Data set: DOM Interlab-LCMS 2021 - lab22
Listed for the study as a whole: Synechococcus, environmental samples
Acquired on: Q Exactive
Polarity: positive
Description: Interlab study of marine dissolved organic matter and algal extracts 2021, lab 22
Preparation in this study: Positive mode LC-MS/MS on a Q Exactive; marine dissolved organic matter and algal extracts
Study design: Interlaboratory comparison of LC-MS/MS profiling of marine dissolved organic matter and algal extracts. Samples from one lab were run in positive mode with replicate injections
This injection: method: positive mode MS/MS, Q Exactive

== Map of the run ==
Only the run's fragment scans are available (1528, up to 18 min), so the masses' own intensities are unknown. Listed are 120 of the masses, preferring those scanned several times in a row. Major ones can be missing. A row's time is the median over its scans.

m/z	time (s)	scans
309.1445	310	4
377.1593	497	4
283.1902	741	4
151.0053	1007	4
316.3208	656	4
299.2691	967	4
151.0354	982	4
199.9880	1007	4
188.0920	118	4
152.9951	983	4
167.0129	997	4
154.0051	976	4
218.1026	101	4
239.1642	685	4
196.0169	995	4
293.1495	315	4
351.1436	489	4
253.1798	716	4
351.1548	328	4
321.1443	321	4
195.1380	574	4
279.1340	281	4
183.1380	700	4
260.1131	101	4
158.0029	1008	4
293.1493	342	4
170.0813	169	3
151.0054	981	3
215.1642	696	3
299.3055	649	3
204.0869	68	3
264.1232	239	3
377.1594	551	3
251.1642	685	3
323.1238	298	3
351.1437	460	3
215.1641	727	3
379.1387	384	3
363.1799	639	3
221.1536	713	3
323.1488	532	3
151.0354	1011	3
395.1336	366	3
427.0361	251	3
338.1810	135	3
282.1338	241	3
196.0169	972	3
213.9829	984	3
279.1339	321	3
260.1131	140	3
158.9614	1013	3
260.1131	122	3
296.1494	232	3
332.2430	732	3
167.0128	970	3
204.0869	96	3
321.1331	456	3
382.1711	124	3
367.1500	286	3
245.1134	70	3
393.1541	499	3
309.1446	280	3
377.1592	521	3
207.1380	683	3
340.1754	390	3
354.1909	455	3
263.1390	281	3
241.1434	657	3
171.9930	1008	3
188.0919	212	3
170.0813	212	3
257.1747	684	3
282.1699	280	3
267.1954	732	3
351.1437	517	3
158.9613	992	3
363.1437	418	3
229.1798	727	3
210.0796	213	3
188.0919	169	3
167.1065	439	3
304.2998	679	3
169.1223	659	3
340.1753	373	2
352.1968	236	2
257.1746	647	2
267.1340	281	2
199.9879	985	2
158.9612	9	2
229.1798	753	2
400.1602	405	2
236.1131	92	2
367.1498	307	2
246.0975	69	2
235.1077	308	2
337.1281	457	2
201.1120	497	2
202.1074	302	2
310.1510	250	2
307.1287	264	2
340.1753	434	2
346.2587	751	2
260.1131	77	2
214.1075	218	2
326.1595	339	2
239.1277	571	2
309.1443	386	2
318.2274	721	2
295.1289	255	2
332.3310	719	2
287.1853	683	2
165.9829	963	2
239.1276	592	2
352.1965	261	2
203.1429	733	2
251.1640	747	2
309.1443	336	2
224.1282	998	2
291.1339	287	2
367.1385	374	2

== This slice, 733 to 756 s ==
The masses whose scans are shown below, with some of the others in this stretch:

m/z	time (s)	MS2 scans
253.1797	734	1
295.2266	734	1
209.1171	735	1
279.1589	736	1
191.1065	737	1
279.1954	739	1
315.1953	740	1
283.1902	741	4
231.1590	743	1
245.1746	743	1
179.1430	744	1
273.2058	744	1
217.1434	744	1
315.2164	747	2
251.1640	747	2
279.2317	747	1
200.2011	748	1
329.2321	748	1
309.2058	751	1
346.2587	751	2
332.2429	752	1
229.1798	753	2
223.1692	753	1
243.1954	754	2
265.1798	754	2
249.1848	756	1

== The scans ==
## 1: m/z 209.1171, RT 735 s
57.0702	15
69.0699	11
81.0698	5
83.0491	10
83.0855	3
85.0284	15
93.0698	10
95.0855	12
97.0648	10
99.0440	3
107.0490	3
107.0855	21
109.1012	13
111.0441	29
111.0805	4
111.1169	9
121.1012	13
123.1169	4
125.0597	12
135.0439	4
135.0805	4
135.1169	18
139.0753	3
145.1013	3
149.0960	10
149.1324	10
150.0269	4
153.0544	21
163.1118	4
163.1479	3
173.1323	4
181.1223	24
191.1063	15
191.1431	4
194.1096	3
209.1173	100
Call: Composition C12H17O3+; not identified further.
Peak assignments:
57.0702 C4H9+
69.0699 C5H9+
81.0698 C6H9+
83.0491 C5H7O+
83.0855 C6H11+
85.0284 C4H5O2+
93.0698 C7H9+
95.0855 C7H11+
97.0648 C6H9O+
99.0440 C5H7O2+
107.0490 C7H7O+
107.0855 C8H11+
109.1012 C8H13+
111.0441 C6H7O2+ (loss of C6H10O)
111.0805 C7H11O+ (loss of C5H6O2)
111.1169 C8H15+ (loss of C4H2O3)
121.1012 C9H13+ (loss of C3H4O3)
123.1169 C9H15+ (loss of C3H2O3)
125.0597 C7H9O2+ (loss of C5H8O)
135.0439 C8H7O2+ (loss of C4H10O)
135.0805 C9H11O+ (loss of C3H6O2)
135.1169 C10H15+ (loss of C2H2O3)
139.0753 C8H11O2+ (loss of C4H6O)
145.1013 C11H13+ (loss of CH2O2 + H2O)
149.0960 C10H13O+ (loss of C2H4O2)
153.0544 C8H9O3+ (loss of C4H8)
163.1118 C11H15O+ (loss of CH2O2)
181.1223 C11H17O2+ (loss of CO)
191.1063 C12H15O2+ (loss of H2O)
209.1173 precursor

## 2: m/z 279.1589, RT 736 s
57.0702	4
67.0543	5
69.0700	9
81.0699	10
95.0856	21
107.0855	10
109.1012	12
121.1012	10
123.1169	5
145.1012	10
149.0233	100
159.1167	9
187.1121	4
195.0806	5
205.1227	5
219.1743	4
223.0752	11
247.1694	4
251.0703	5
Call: Ion C16H23O4+, likely [M+H]+ of C16H22O4; structure open. Likely class: Benzene and substituted derivatives.
Peak assignments:
57.0702 C4H9+
67.0543 C5H7+
69.0700 C5H9+
81.0699 C6H9+
95.0856 C7H11+
107.0855 C8H11+
109.1012 C8H13+
121.1012 C9H13+
123.1169 C9H15+
145.1012 C11H13+
149.0233 C8H5O3+
159.1167 C12H15+
187.1121 C13H15O+ (loss of C3H8O3)
195.0806 C14H11O+
205.1227 C13H17O2+ (loss of C3H6O2)
Chance of each structure for C16H22O4 [M+H]+:
Dibutyl phthalate, CCCCOC(=O)c1ccccc1C(=O)OCCCC (0.27)
Diisobutyl phthalate, CC(C)COC(=O)c1ccccc1C(=O)OCC(C)C (0.05)
MEHP, CCCCC(CC)COC(=O)c1ccccc1C(=O)O (0.04)
Di-tert-butyl phthalate, CC(C)(C)OC(=O)c1ccccc1C(=O)OC(C)(C)C (0.04)
di-sec-butyl phthalate, CCC(C)OC(=O)c1ccccc1C(=O)OC(C)CC (0.04)
other (0.56)

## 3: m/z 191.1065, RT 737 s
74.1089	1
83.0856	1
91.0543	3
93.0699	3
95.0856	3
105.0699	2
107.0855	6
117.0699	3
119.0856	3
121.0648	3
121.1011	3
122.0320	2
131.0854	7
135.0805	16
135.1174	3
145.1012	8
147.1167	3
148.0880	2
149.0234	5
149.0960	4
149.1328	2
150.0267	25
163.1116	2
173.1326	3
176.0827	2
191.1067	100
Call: Composition C12H15O2+; not identified further.
Peak assignments:
83.0856 C6H11+
91.0543 C7H7+
93.0699 C7H9+ (loss of C5H6O2)
95.0856 C7H11+ (loss of C5H4O2)
105.0699 C8H9+ (loss of C4H6O2)
107.0855 C8H11+ (loss of C4H4O2)
117.0699 C9H9+ (loss of C3H6O2)
119.0856 C9H11+ (loss of C3H4O2)
121.0648 C8H9O+ (loss of C4H6O)
121.1011 C9H13+ (loss of C3H2O2)
131.0854 C10H11+ (loss of C2H4O2)
135.0805 C9H11O+ (loss of C3H4O)
135.1174 C10H15+ (loss of C2O2)
145.1012 C11H13+ (loss of CH2O2)
147.1167 C11H15+ (loss of CO2)
149.0960 C10H13O+ (loss of C2H2O)
163.1116 C11H15O+ (loss of CO)
191.1067 precursor

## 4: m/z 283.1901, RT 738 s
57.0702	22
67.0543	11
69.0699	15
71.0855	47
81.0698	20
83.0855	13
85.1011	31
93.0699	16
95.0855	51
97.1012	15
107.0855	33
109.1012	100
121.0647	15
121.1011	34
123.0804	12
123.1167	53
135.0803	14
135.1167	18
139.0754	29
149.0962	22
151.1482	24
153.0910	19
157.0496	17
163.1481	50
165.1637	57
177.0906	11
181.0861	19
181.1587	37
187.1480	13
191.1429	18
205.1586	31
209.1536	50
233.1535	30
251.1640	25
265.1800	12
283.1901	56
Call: Ion C16H27O4+, likely [M+H]+ of C16H26O4; structure open.
Peak assignments:
57.0702 C4H9+
67.0543 C5H7+
69.0699 C5H9+
71.0855 C5H11+
81.0698 C6H9+
83.0855 C6H11+
85.1011 C6H13+
93.0699 C7H9+
95.0855 C7H11+
97.1012 C7H13+
107.0855 C8H11+
109.1012 C8H13+
121.0647 C8H9O+
121.1011 C9H13+
123.0804 C8H11O+
123.1167 C9H15+
135.0803 C9H11O+
135.1167 C10H15+
139.0754 C8H11O2+
149.0962 C10H13O+
151.1482 C11H19+
153.0910 C9H13O2+
157.0496 C7H9O4+
163.1481 C12H19+
165.1637 C12H21+
181.0861 C10H13O3+
181.1587 C12H21O+
187.1480 C14H19+
191.1429 C13H19O+ (loss of C3H8O3)
205.1586 C14H21O+ (loss of C2H6O3)
209.1536 C13H21O2+ (loss of C3H6O2)
233.1535 C15H21O2+
251.1640 C15H23O3+ (loss of CH4O)
265.1800 C16H25O3+ (loss of H2O)
283.1901 precursor

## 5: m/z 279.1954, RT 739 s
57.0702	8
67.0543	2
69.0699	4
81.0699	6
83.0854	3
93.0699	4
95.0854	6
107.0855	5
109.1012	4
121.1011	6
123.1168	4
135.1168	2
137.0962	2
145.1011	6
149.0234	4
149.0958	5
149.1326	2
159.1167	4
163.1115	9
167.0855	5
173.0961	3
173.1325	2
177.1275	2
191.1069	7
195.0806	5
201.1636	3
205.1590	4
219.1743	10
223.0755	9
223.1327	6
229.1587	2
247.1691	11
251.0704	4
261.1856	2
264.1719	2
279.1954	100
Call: Composition C17H27O3+; not identified further.
Peak assignments:
57.0702 C4H9+
67.0543 C5H7+
69.0699 C5H9+
81.0699 C6H9+
83.0854 C6H11+
93.0699 C7H9+
95.0854 C7H11+
107.0855 C8H11+
109.1012 C8H13+
121.1011 C9H13+
123.1168 C9H15+
135.1168 C10H15+
137.0962 C9H13O+
145.1011 C11H13+
149.0958 C10H13O+
149.1326 C11H17+
159.1167 C12H15+
163.1115 C11H15O+
173.1325 C13H17+
177.1275 C12H17O+
191.1069 C12H15O2+ (loss of C5H12O)
201.1636 C15H21+ (loss of C2H6O3)
205.1590 C14H21O+ (loss of C3H6O2)
219.1743 C15H23O+ (loss of C2H4O2)
223.1327 C13H19O3+ (loss of C4H8)
229.1587 C16H21O+
247.1691 C16H23O2+ (loss of CH4O)
261.1856 C17H25O2+ (loss of H2O)
264.1719 C16H24O3+•
279.1954 precursor

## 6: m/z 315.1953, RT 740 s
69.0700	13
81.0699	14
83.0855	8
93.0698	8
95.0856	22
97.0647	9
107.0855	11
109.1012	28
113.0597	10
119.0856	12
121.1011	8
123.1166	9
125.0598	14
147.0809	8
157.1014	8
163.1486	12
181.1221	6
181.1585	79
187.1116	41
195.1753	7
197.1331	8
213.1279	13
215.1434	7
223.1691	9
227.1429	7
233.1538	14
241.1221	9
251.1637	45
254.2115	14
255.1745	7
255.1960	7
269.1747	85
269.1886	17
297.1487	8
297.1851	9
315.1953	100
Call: Composition C20H27O3+; not identified further.
Peak assignments:
69.0700 C5H9+
81.0699 C6H9+
83.0855 C6H11+
93.0698 C7H9+
95.0856 C7H11+
97.0647 C6H9O+
107.0855 C8H11+
109.1012 C8H13+
113.0597 C6H9O2+
119.0856 C9H11+
121.1011 C9H13+
123.1166 C9H15+
125.0598 C7H9O2+
147.0809 C10H11O+
157.1014 C12H13+
163.1486 C12H19+
181.1221 C11H17O2+
181.1585 C12H21O+
187.1116 C13H15O+
197.1331 C15H17+
213.1279 C15H17O+
215.1434 C15H19O+
223.1691 C14H23O2+ (loss of C6H4O)
227.1429 C16H19O+ (loss of C4H8O2)
233.1538 C15H21O2+ (loss of C5H6O)
241.1221 C16H17O2+ (loss of C4H10O)
251.1637 C15H23O3+ (loss of C5H4)
255.1745 C18H23O+ (loss of C2H4O2)
297.1851 C20H25O2+ (loss of H2O)
315.1953 precursor

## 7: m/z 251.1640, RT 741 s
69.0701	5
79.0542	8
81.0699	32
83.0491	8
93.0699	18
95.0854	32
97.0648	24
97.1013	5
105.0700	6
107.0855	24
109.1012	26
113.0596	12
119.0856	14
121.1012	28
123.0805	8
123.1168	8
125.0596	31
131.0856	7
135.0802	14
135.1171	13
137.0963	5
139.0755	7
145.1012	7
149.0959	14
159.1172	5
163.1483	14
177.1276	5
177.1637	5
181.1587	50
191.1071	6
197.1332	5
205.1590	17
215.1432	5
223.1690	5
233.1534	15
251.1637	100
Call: Composition C15H23O3+; not identified further.
Peak assignments:
69.0701 C5H9+
79.0542 C6H7+
81.0699 C6H9+
83.0491 C5H7O+
93.0699 C7H9+
95.0854 C7H11+
97.0648 C6H9O+
97.1013 C7H13+
105.0700 C8H9+
107.0855 C8H11+
109.1012 C8H13+
113.0596 C6H9O2+
119.0856 C9H11+
121.1012 C9H13+
123.0805 C8H11O+
123.1168 C9H15+
125.0596 C7H9O2+
131.0856 C10H11+
135.0802 C9H11O+
135.1171 C10H15+
137.0963 C9H13O+
139.0755 C8H11O2+
145.1012 C11H13+
149.0959 C10H13O+
159.1172 C12H15+ (loss of C3H8O3)
163.1483 C12H19+ (loss of C3H4O3)
177.1276 C12H17O+ (loss of C3H6O2)
177.1637 C13H21+ (loss of C2H2O3)
181.1587 C12H21O+ (loss of C3H2O2)
191.1071 C12H15O2+ (loss of C3H8O)
197.1332 C15H17+ (loss of 3 H2O)
205.1590 C14H21O+ (loss of CH2O2)
215.1432 C15H19O+ (loss of 2 H2O)
223.1690 C14H23O2+ (loss of CO)
233.1534 C15H21O2+ (loss of H2O)
251.1637 precursor

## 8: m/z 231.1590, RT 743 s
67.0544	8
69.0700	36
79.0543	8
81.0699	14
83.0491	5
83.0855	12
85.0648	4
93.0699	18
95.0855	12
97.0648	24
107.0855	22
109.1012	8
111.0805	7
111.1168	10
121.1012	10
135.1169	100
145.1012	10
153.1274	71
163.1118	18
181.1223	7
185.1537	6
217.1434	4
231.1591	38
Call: Composition C12H23O4+; not identified further.
Peak assignments:
67.0544 C5H7+
69.0700 C5H9+
79.0543 C6H7+
81.0699 C6H9+
83.0491 C5H7O+
83.0855 C6H11+
85.0648 C5H9O+
93.0699 C7H9+
95.0855 C7H11+
97.0648 C6H9O+
107.0855 C8H11+
109.1012 C8H13+
111.0805 C7H11O+
111.1168 C8H15+
121.1012 C9H13+
135.1169 C10H15+
145.1012 C11H13+
153.1274 C10H17O+ (loss of C2H6O3)
163.1118 C11H15O+
181.1223 C11H17O2+
185.1537 C11H21O2+ (loss of CH2O2)
217.1434 C11H21O4+ (loss of CH2)
231.1591 precursor

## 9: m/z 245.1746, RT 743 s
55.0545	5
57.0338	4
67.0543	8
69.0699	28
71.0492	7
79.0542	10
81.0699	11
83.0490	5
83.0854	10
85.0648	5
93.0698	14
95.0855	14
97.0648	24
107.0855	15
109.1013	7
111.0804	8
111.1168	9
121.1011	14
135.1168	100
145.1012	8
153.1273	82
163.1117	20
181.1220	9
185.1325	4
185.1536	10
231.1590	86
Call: Ion C13H25O4+, likely [M+H]+ of C13H24O4; structure open. Likely class: Fatty Acyls.
Peak assignments:
55.0545 C4H7+
57.0338 C3H5O+
67.0543 C5H7+
69.0699 C5H9+
71.0492 C4H7O+
79.0542 C6H7+
81.0699 C6H9+
83.0490 C5H7O+
83.0854 C6H11+
85.0648 C5H9O+
93.0698 C7H9+
95.0855 C7H11+
97.0648 C6H9O+
107.0855 C8H11+
109.1013 C8H13+
111.0804 C7H11O+
111.1168 C8H15+
121.1011 C9H13+
135.1168 C10H15+
145.1012 C11H13+
153.1273 C10H17O+ (loss of C3H8O3)
163.1117 C11H15O+
181.1220 C11H17O2+
185.1536 C11H21O2+ (loss of C2H4O2)
231.1590 C12H23O4+ (loss of CH2)
Chance of each structure for C13H24O4 [M+H]+:
Dimethyl undecanedioate, COC(=O)CCCCCCCCCC(=O)OC (0.14)
12-methoxy-12-oxododecanoic acid, COC(=O)CCCCCCCCCCC(=O)O (0.04)
other (0.82)

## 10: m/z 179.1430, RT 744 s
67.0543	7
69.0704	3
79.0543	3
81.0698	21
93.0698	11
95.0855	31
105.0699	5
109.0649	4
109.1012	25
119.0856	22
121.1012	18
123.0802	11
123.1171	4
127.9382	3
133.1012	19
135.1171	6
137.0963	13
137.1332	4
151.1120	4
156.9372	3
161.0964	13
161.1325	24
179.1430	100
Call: Composition C12H19O+; not identified further.
Peak assignments:
67.0543 C5H7+
69.0704 C5H9+
79.0543 C6H7+
81.0698 C6H9+ (loss of C6H10O)
93.0698 C7H9+ (loss of C5H10O)
95.0855 C7H11+ (loss of C5H8O)
105.0699 C8H9+ (loss of C4H10O)
109.0649 C7H9O+ (loss of C5H10)
109.1012 C8H13+ (loss of C4H6O)
119.0856 C9H11+ (loss of C3H8O)
121.1012 C9H13+ (loss of C3H6O)
123.0802 C8H11O+ (loss of C4H8)
123.1171 C9H15+ (loss of C3H4O)
133.1012 C10H13+ (loss of C2H6O)
135.1171 C10H15+ (loss of C2H4O)
137.0963 C9H13O+ (loss of C3H6)
137.1332 C10H17+ (loss of C2H2O)
151.1120 C10H15O+ (loss of C2H4)
161.1325 C12H17+ (loss of H2O)
179.1430 precursor

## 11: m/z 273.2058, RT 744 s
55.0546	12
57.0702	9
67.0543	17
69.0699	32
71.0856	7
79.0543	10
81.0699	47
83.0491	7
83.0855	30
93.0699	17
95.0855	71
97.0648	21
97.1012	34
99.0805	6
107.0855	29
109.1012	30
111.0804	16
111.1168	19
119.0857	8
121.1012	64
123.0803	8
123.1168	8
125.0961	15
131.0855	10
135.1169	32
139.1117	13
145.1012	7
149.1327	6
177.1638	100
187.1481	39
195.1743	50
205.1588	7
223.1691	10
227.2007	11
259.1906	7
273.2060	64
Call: Ion C15H29O4+, likely [M+H]+ of C15H28O4; structure open. Likely class: Fatty Acyls.
Peak assignments:
55.0546 C4H7+
57.0702 C4H9+
67.0543 C5H7+
69.0699 C5H9+
71.0856 C5H11+
79.0543 C6H7+
81.0699 C6H9+
83.0491 C5H7O+
83.0855 C6H11+
93.0699 C7H9+
95.0855 C7H11+
97.0648 C6H9O+
97.1012 C7H13+
99.0805 C6H11O+
107.0855 C8H11+
109.1012 C8H13+
111.0804 C7H11O+
111.1168 C8H15+
119.0857 C9H11+
121.1012 C9H13+
123.0803 C8H11O+
123.1168 C9H15+
125.0961 C8H13O+
131.0855 C10H11+
135.1169 C10H15+
139.1117 C9H15O+
145.1012 C11H13+
149.1327 C11H17+
177.1638 C13H21+
187.1481 C14H19+
195.1743 C13H23O+ (loss of C2H6O3)
205.1588 C14H21O+
223.1691 C14H23O2+
227.2007 C14H27O2+ (loss of CH2O2)
259.1906 C14H27O4+ (loss of CH2)
273.2060 precursor
Chance of each structure for C15H28O4 [M+H]+:
14-methoxy-14-oxotetradecanoic acid, COC(=O)CCCCCCCCCCCCC(=O)O (0.43)
Pentadecanedioic acid, O=C(O)CCCCCCCCCCCCCC(=O)O (0.06)
other (0.51)

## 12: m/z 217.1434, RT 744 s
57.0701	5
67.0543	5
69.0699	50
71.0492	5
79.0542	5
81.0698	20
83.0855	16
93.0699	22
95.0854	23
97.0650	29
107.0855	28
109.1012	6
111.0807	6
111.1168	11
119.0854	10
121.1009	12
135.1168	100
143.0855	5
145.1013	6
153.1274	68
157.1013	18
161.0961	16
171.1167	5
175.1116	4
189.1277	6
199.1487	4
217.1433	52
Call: Likely Undecanedioic acid, O=C(O)CCCCCCCCCC(=O)O (C11H20O4, [M+H]+).
Peak assignments:
57.0701 C4H9+
67.0543 C5H7+
69.0699 C5H9+
71.0492 C4H7O+
79.0542 C6H7+
81.0698 C6H9+
83.0855 C6H11+
93.0699 C7H9+
95.0854 C7H11+
97.0650 C6H9O+
107.0855 C8H11+
109.1012 C8H13+
111.0807 C7H11O+
111.1168 C8H15+
119.0854 C9H11+
121.1009 C9H13+
135.1168 C10H15+
145.1013 C11H13+
153.1274 C10H17O+ (loss of CH2O2 + H2O)
217.1433 precursor
Chance of each structure for C11H20O4 [M+H]+:
Undecanedioic acid, O=C(O)CCCCCCCCCC(=O)O (0.85)
other (0.15)

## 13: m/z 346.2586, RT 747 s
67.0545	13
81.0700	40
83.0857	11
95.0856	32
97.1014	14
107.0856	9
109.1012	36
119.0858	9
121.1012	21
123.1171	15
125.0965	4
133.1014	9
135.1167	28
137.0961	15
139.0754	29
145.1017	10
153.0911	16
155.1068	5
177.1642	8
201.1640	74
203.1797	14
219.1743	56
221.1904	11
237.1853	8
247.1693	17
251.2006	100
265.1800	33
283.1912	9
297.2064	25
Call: Composition C18H36NO5+; not identified further.
Peak assignments:
67.0545 C5H7+
81.0700 C6H9+
83.0857 C6H11+
95.0856 C7H11+
97.1014 C7H13+
107.0856 C8H11+
109.1012 C8H13+
119.0858 C9H11+
121.1012 C9H13+
123.1171 C9H15+
125.0965 C8H13O+
133.1014 C10H13+
135.1167 C10H15+
137.0961 C9H13O+
139.0754 C8H11O2+
145.1017 C11H13+
153.0911 C9H13O2+
155.1068 C9H15O2+
177.1642 C13H21+
201.1640 C15H21+
203.1797 C15H23+
219.1743 C15H23O+
221.1904 C15H25O+
237.1853 C15H25O2+
247.1693 C16H23O2+
251.2006 C16H27O2+
265.1800 C16H25O3+
283.1912 C16H27O4+
297.2064 C17H29O4+

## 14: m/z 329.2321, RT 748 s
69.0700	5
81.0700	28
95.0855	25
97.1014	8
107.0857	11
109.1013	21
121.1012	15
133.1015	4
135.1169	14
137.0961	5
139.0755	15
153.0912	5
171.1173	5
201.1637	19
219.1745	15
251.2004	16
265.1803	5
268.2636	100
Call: Composition C18H33O5+; not identified further. Another ion of the same compound would help confirm this.
Peak assignments:
69.0700 C5H9+
81.0700 C6H9+
95.0855 C7H11+
97.1014 C7H13+
107.0857 C8H11+
109.1013 C8H13+
121.1012 C9H13+
133.1015 C10H13+
135.1169 C10H15+
137.0961 C9H13O+
139.0755 C8H11O2+
153.0912 C9H13O2+
171.1173 C13H15+
201.1637 C15H21+
219.1745 C15H23O+
251.2004 C16H27O2+ (loss of C2H6O3)
265.1803 C16H25O3+

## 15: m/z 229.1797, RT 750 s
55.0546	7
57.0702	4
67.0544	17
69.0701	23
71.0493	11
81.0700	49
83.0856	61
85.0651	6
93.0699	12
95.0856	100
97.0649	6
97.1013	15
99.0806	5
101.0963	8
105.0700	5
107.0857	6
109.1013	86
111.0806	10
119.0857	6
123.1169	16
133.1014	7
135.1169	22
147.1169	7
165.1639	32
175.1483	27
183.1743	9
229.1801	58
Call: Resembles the [M+H-H2O]+ spectrum of Dodecanedioic acid (O=C(O)CCCCCCCCCCC(=O)O, m/z 213.1485); the precursor differs by +CH4. Ion formula C13H25O3+. Treat the relationship as a lead only.
Peak assignments:
55.0546 C4H7+
57.0702 C4H9+
67.0544 C5H7+
69.0701 C5H9+
71.0493 C4H7O+
81.0700 C6H9+
83.0856 C6H11+
85.0651 C5H9O+
93.0699 C7H9+
95.0856 C7H11+
97.0649 C6H9O+
97.1013 C7H13+
99.0806 C6H11O+
101.0963 C6H13O+
105.0700 C8H9+
107.0857 C8H11+
109.1013 C8H13+
111.0806 C7H11O+
123.1169 C9H15+
133.1014 C10H13+
135.1169 C10H15+
147.1169 C11H15+
165.1639 C12H21+ (loss of CH2O2 + H2O)
175.1483 C13H19+ (loss of 3 H2O)
183.1743 C12H23O+ (loss of CH2O2)
229.1801 precursor

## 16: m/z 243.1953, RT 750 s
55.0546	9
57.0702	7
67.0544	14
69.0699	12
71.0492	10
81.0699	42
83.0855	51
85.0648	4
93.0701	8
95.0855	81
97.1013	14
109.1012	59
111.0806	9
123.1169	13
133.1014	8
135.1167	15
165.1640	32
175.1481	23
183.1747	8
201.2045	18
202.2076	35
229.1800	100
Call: Ion C14H27O3+, likely [M+H]+ of C14H26O3; structure open.
Peak assignments:
55.0546 C4H7+
57.0702 C4H9+
67.0544 C5H7+
69.0699 C5H9+
71.0492 C4H7O+
81.0699 C6H9+
83.0855 C6H11+
85.0648 C5H9O+
93.0701 C7H9+
95.0855 C7H11+
97.1013 C7H13+
109.1012 C8H13+
111.0806 C7H11O+
123.1169 C9H15+
133.1014 C10H13+
165.1640 C12H21+ (loss of C2H6O3)
175.1481 C13H19+
183.1747 C12H23O+ (loss of C2H4O2)
229.1800 C13H25O3+ (loss of CH2)
Chance of each structure for C14H26O3 [M+H]+:
methyl 11-oxotridecanoate, CCC(=O)CCCCCCCCCC(=O)OC (0.13)
other (0.87)

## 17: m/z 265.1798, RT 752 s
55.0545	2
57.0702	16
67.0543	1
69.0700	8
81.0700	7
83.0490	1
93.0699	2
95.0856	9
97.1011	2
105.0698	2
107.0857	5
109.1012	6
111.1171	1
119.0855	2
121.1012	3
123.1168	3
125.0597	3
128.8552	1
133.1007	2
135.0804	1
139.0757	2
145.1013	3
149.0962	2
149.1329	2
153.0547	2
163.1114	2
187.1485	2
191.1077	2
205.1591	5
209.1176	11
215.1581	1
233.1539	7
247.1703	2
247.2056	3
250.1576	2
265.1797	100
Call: Composition C16H25O3+; not identified further.
Peak assignments:
55.0545 C4H7+
57.0702 C4H9+
67.0543 C5H7+
69.0700 C5H9+
81.0700 C6H9+
83.0490 C5H7O+
93.0699 C7H9+
95.0856 C7H11+
97.1011 C7H13+
105.0698 C8H9+
107.0857 C8H11+
109.1012 C8H13+
111.1171 C8H15+
119.0855 C9H11+
121.1012 C9H13+
123.1168 C9H15+
125.0597 C7H9O2+
133.1007 C10H13+
135.0804 C9H11O+
139.0757 C8H11O2+
145.1013 C11H13+
149.0962 C10H13O+
149.1329 C11H17+
153.0547 C8H9O3+
163.1114 C11H15O+
187.1485 C14H19+ (loss of C2H6O3)
205.1591 C14H21O+ (loss of C2H4O2)
209.1176 C12H17O3+ (loss of C4H8)
233.1539 C15H21O2+ (loss of CH4O)
265.1797 precursor

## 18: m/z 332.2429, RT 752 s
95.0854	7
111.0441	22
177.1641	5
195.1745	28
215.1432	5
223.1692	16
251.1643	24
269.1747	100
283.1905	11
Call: Composition C17H34NO5+; not identified further.
Peak assignments:
95.0854 C7H11+
111.0441 C6H7O2+
177.1641 C13H21+
195.1745 C13H23O+
215.1432 C15H19O+
223.1692 C14H23O2+
251.1643 C15H23O3+
269.1747 C15H25O4+
283.1905 C16H27O4+

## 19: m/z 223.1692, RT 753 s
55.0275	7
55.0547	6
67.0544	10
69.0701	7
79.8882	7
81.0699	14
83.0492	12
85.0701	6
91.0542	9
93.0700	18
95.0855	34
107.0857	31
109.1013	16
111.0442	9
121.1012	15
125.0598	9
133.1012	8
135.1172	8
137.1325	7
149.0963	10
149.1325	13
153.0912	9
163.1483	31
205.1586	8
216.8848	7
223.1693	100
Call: Composition C14H23O2+; not identified further.
Peak assignments:
55.0547 C4H7+
67.0544 C5H7+
69.0701 C5H9+
81.0699 C6H9+
83.0492 C5H7O+
91.0542 C7H7+
93.0700 C7H9+
95.0855 C7H11+
107.0857 C8H11+
109.1013 C8H13+
111.0442 C6H7O2+
121.1012 C9H13+
125.0598 C7H9O2+ (loss of C7H14)
133.1012 C10H13+ (loss of C4H10O2)
135.1172 C10H15+ (loss of C4H8O2)
137.1325 C10H17+ (loss of C4H6O2)
149.0963 C10H13O+ (loss of C4H10O)
149.1325 C11H17+ (loss of C3H6O2)
153.0912 C9H13O2+ (loss of C5H10)
163.1483 C12H19+ (loss of C2H4O2)
205.1586 C14H21O+ (loss of H2O)
223.1693 precursor

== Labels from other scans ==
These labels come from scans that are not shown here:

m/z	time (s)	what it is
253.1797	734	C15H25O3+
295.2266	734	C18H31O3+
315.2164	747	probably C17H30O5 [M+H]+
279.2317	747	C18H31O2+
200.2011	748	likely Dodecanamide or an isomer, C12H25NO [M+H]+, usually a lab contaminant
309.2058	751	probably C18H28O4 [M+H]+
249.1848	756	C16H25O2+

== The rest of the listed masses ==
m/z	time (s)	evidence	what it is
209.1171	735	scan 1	C12H17O3+
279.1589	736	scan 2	probably C16H22O4 [M+H]+
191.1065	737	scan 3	C12H15O2+
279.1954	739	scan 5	C17H27O3+
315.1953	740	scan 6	C20H27O3+
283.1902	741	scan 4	probably C16H26O4 [M+H]+
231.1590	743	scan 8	C12H23O4+
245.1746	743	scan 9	probably C13H24O4 [M+H]+
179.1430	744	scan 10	C12H19O+
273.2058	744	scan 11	probably C15H28O4 [M+H]+
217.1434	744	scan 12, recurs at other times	likely Undecanedioic acid, C11H20O4 [M+H]+ (perhaps background, or a peak's tail)
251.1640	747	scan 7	C15H23O3+
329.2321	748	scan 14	probably C18H33O5+
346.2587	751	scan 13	C18H36NO5+
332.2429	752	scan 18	C17H34NO5+
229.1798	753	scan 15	C13H25O3+
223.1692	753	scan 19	C14H23O2+
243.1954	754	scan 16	probably C14H26O3 [M+H]+
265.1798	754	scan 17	C16H25O3+